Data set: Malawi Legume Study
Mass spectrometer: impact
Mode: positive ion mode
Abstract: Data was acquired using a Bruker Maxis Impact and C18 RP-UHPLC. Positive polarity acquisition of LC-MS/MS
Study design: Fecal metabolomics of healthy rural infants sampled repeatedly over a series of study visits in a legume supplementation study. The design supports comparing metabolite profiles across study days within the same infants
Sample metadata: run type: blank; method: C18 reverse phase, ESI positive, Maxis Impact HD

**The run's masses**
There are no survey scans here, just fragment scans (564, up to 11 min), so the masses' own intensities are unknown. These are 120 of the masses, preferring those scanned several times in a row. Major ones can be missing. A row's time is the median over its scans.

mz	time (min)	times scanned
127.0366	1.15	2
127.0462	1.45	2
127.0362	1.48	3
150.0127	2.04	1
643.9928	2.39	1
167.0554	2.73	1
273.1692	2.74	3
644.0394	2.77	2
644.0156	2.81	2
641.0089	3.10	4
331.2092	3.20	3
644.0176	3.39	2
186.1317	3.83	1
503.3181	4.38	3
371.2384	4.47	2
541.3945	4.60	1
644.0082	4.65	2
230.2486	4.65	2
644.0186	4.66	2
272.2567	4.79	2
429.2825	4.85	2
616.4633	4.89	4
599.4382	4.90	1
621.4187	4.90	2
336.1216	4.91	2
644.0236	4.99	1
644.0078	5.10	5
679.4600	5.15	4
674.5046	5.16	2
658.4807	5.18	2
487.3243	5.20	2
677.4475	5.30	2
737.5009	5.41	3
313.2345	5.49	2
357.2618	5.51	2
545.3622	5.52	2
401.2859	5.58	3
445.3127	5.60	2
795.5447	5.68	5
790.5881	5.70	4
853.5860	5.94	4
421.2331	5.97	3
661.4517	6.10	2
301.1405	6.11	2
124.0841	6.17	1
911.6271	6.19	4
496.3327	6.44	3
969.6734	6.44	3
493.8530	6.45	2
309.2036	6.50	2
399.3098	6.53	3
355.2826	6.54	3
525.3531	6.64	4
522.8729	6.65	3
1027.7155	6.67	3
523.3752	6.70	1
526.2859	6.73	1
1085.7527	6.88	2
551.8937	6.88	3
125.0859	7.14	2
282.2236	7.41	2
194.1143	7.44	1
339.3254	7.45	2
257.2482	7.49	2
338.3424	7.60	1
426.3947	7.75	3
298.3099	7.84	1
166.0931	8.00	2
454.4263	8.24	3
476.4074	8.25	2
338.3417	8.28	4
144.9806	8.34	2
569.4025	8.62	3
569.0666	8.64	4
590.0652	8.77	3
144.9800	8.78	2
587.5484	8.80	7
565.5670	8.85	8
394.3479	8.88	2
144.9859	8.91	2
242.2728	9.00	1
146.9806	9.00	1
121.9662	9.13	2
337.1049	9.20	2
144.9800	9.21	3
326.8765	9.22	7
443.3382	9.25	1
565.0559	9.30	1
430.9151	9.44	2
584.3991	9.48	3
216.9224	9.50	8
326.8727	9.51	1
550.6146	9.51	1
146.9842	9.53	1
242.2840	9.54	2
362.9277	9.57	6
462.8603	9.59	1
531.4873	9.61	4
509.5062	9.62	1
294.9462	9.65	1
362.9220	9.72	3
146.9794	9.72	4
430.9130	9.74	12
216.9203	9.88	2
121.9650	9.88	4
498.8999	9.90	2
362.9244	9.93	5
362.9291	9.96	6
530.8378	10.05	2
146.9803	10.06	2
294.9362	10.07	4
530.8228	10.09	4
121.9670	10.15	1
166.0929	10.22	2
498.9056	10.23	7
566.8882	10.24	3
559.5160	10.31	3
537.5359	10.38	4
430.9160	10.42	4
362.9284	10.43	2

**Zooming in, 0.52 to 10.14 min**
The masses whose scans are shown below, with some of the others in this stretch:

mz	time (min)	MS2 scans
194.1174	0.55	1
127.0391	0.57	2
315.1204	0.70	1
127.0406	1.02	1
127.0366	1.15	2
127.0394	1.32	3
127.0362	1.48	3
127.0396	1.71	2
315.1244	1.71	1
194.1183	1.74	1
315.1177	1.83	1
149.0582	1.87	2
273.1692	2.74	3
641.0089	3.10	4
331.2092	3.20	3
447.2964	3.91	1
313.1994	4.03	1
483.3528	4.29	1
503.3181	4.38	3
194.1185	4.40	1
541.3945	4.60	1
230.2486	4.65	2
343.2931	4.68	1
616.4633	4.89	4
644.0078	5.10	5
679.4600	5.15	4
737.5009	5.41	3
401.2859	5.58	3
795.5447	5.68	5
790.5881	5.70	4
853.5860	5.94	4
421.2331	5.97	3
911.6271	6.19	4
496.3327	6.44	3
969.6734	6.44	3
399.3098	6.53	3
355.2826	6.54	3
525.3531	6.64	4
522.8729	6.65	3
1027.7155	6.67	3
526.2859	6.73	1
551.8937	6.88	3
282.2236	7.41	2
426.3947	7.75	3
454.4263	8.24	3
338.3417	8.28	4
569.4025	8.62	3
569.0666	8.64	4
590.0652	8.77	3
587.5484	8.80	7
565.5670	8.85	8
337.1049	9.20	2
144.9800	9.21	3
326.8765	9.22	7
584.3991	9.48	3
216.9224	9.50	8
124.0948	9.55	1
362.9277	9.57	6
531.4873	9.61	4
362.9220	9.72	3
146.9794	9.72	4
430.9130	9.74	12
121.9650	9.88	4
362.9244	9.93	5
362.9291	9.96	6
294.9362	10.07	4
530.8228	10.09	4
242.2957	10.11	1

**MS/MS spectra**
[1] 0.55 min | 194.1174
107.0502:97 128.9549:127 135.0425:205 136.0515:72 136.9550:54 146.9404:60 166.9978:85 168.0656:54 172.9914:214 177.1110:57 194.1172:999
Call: Tentative composition C11H16NO2+.

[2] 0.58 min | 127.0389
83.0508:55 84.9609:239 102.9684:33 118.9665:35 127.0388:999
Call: Likely inorganic or metal-containing ion. Confidence 0.80.

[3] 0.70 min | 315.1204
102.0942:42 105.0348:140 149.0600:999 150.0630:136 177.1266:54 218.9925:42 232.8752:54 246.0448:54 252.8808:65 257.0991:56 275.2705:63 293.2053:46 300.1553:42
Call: Likely Diethylene glycol dibenzoate, O=C(OCCOCCOC(=O)c1ccccc1)c1ccccc1 (C18H18O5, [M+H]+). This scan alone may not settle the call. Confidence 0.84.
Candidates for C18H18O5 [M+H]+, with the chance of each: Diethylene glycol dibenzoate, O=C(OCCOCCOC(=O)c1ccccc1)c1ccccc1 (0.84); none of these (0.16)
Annotated peaks: 105.0348: C7H5O+ benzoyl; 149.0600: C9H9O2+

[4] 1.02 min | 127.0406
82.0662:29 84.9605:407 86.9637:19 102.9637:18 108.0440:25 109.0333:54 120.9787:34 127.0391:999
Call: Likely inorganic or metal-containing ion. Confidence 0.80.

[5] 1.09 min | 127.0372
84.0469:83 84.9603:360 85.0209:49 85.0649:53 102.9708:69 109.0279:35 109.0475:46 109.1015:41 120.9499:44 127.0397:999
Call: Likely inorganic or metal-containing ion. This scan alone may not settle the call. Confidence 0.53.

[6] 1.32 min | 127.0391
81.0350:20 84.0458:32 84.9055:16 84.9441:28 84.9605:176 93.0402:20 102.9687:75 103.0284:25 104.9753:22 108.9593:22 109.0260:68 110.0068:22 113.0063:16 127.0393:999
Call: Tentative composition C6H7O3+.

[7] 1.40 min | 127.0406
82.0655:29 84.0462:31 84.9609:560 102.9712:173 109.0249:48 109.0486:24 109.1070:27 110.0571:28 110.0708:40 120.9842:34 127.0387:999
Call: Likely inorganic or metal-containing ion. Confidence 0.80.

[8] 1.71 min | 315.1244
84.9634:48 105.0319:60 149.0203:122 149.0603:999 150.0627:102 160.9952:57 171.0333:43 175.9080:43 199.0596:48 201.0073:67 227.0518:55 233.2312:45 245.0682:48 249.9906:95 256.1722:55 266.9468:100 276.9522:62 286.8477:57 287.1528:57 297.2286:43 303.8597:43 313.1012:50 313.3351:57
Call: Likely Diethylene glycol dibenzoate, O=C(OCCOCCOC(=O)c1ccccc1)c1ccccc1 (C18H18O5, [M+H]+). This scan alone may not settle the call. Confidence 0.83.
Candidates for C18H18O5 [M+H]+, with the chance of each: Diethylene glycol dibenzoate, O=C(OCCOCCOC(=O)c1ccccc1)c1ccccc1 (0.83); none of these (0.17)
Annotated peaks: 149.0603: C9H9O2+; 199.0596: C9H11O5+

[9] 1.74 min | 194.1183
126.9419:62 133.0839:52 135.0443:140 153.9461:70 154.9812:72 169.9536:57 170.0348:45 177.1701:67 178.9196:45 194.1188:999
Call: Tentative composition C11H16NO2+.

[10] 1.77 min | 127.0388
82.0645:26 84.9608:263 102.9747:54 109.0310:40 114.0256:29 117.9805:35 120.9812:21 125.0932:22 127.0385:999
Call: Likely inorganic or metal-containing ion. Confidence 0.80.

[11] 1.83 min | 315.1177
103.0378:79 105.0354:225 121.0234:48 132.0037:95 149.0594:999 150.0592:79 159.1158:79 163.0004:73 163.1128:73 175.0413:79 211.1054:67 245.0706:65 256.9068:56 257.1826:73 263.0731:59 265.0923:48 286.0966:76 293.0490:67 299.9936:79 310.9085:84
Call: Fragments with one fitting formula: 163.1128 C11H15O+, 103.0378 C4H7O3+.

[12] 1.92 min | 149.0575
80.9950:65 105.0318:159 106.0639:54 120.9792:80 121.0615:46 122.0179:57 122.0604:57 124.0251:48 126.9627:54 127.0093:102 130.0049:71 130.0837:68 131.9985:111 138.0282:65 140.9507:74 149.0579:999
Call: Tentative composition C7H10NaO2+. This scan alone may not settle the call.

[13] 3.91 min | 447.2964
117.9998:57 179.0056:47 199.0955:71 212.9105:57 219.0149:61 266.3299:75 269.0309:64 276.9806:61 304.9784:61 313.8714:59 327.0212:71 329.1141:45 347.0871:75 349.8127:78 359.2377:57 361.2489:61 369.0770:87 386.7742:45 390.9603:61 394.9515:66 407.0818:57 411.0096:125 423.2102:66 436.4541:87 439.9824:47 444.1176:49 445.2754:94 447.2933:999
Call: Tentative composition C21H44NaO8+. Another ion of the same compound would help confirm this.

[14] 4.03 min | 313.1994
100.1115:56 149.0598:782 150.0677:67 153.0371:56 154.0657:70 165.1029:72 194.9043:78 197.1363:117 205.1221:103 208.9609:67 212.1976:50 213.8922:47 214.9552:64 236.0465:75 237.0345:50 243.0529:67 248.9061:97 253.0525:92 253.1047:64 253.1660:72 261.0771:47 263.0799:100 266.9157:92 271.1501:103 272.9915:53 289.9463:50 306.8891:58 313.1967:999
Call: Fragments with one fitting formula: 100.1115 C6H14N+.

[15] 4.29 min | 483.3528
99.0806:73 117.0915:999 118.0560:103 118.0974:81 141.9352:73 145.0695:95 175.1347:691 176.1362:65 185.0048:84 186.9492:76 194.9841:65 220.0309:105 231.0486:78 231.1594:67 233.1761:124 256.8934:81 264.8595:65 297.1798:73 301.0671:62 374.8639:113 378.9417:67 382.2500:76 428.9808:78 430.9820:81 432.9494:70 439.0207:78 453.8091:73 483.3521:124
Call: Likely PPG (8), CC(O)COC(C)COC(C)COC(C)COC(C)COC(C)COC(C)COC(C)CO (C24H50O9, [M+H]+). Confidence 0.83. Class: Organooxygen compounds.
Candidates for C24H50O9 [M+H]+, with the chance of each: PPG (8), CC(O)COC(C)COC(C)COC(C)COC(C)COC(C)COC(C)COC(C)CO (0.83); CC(O)COC(C)COC(C)COC(C)COCC(C)OCC(C)OCC(C)OCC(C)O (0.05); none of these (0.12)
Annotated peaks: 99.0806: C6H11O+; 117.0915: C6H13O2+; 231.1594: C12H23O4+; 233.1761: C12H25O4+; 483.3521: C24H51O9+ (precursor)

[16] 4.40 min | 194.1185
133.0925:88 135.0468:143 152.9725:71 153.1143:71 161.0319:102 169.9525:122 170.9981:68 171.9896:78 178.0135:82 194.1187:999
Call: Tentative composition C11H16NO2+. This scan alone may not settle the call.

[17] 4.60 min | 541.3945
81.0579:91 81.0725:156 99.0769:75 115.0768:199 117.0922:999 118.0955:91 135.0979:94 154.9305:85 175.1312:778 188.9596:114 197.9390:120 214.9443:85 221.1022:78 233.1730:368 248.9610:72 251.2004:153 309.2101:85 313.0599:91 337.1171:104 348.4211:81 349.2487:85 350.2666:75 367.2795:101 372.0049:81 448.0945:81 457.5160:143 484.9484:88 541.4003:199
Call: Best structure, with high confidence: PPG (9), CC(O)COC(C)COC(C)COC(C)COC(C)COC(C)COC(C)COC(C)COC(C)CO (C27H56O10, [M+H]+).

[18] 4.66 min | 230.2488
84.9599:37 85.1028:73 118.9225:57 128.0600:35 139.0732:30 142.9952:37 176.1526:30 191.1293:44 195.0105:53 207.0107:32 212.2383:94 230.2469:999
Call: Tentative composition C14H32NO+.

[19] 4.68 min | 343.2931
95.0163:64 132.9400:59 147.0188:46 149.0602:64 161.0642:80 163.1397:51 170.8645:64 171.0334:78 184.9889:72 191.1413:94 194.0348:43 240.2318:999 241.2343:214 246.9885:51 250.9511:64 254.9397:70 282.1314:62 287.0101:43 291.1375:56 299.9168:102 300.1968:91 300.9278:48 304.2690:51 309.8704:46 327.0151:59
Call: Tentative composition C19H39N2O3+. Confidence 0.90. Class: Carboxylic acids and derivatives. This scan alone may not settle the call.
Annotated peaks: 149.0602: C9H9O2+; 240.2318: C15H30NO+

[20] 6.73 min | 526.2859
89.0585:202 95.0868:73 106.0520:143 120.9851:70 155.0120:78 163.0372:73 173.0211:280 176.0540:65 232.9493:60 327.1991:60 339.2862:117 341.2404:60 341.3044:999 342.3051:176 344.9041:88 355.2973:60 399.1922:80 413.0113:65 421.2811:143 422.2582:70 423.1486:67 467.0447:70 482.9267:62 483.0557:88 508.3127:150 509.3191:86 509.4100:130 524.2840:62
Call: Fragments with one fitting formula: 95.0868 C7H11+, 89.0585 C4H9O2+.

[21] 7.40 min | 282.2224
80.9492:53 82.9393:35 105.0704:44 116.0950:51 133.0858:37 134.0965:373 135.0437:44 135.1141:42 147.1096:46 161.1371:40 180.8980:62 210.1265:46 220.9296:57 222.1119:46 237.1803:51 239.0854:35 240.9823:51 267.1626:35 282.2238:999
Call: Likely formula C20H27N ([M+H]+, ion C20H28N+).

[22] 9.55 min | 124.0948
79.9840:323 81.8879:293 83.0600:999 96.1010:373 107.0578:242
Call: Losses from the precursor: CO to 96.1010.

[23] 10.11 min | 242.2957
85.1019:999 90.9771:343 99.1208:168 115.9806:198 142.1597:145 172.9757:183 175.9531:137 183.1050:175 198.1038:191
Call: Not annotated.

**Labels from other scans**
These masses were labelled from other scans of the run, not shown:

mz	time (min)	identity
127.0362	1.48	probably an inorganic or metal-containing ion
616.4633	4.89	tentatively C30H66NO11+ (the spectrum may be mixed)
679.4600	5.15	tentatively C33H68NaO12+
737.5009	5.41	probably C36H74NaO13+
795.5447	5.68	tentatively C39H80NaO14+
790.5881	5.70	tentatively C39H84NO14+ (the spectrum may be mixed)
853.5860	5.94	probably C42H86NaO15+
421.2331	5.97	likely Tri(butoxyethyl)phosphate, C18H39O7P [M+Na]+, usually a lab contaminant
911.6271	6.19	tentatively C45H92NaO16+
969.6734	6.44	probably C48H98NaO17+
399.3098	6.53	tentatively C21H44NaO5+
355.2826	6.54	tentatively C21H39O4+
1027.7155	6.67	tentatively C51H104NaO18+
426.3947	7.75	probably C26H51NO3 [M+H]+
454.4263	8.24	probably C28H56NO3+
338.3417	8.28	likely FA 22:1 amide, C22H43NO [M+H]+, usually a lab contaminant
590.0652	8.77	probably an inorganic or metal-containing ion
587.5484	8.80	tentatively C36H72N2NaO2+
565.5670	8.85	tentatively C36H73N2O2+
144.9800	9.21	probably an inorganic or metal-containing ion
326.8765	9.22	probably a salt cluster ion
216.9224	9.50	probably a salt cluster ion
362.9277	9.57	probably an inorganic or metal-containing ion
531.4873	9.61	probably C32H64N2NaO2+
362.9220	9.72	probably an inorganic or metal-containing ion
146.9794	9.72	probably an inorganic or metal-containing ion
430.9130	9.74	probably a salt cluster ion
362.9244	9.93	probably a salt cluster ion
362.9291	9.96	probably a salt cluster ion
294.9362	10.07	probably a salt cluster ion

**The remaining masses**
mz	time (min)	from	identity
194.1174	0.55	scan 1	tentatively C11H16NO2+
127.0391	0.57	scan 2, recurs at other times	probably an inorganic or metal-containing ion (perhaps background, or a peak's tail)
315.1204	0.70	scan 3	likely Diethylene glycol dibenzoate, C18H18O5 [M+H]+, usually a lab contaminant
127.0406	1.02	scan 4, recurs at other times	probably an inorganic or metal-containing ion (perhaps background, or a peak's tail)
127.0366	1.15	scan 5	probably an inorganic or metal-containing ion
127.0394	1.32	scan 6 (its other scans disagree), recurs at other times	tentatively C6H7O3+ (perhaps background, or a peak's tail)
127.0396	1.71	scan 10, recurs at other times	probably an inorganic or metal-containing ion (perhaps background, or a peak's tail)
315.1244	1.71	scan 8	likely Diethylene glycol dibenzoate, C18H18O5 [M+H]+, usually a lab contaminant
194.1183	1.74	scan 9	tentatively C11H16NO2+
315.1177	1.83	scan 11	unknown
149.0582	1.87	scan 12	tentatively C7H10NaO2+
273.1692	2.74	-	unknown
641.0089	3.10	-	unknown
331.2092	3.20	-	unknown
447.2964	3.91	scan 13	tentatively C21H44NaO8+
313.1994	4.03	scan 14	unknown
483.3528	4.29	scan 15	likely PPG (8), C24H50O9 [M+H]+, usually a lab contaminant
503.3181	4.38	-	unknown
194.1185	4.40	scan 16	tentatively C11H16NO2+
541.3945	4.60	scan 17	likely PPG (9), C27H56O10 [M+H]+, usually a lab contaminant
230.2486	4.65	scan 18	tentatively C14H32NO+
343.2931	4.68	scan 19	tentatively C19H39N2O3+
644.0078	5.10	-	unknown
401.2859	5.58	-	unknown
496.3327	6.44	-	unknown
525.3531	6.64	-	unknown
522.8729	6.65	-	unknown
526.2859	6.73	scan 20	unknown
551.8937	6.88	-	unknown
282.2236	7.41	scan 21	probably C20H27N [M+H]+
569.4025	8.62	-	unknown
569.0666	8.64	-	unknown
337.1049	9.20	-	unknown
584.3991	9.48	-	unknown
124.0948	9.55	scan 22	unknown
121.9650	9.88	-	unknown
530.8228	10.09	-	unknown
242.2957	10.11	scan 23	unknown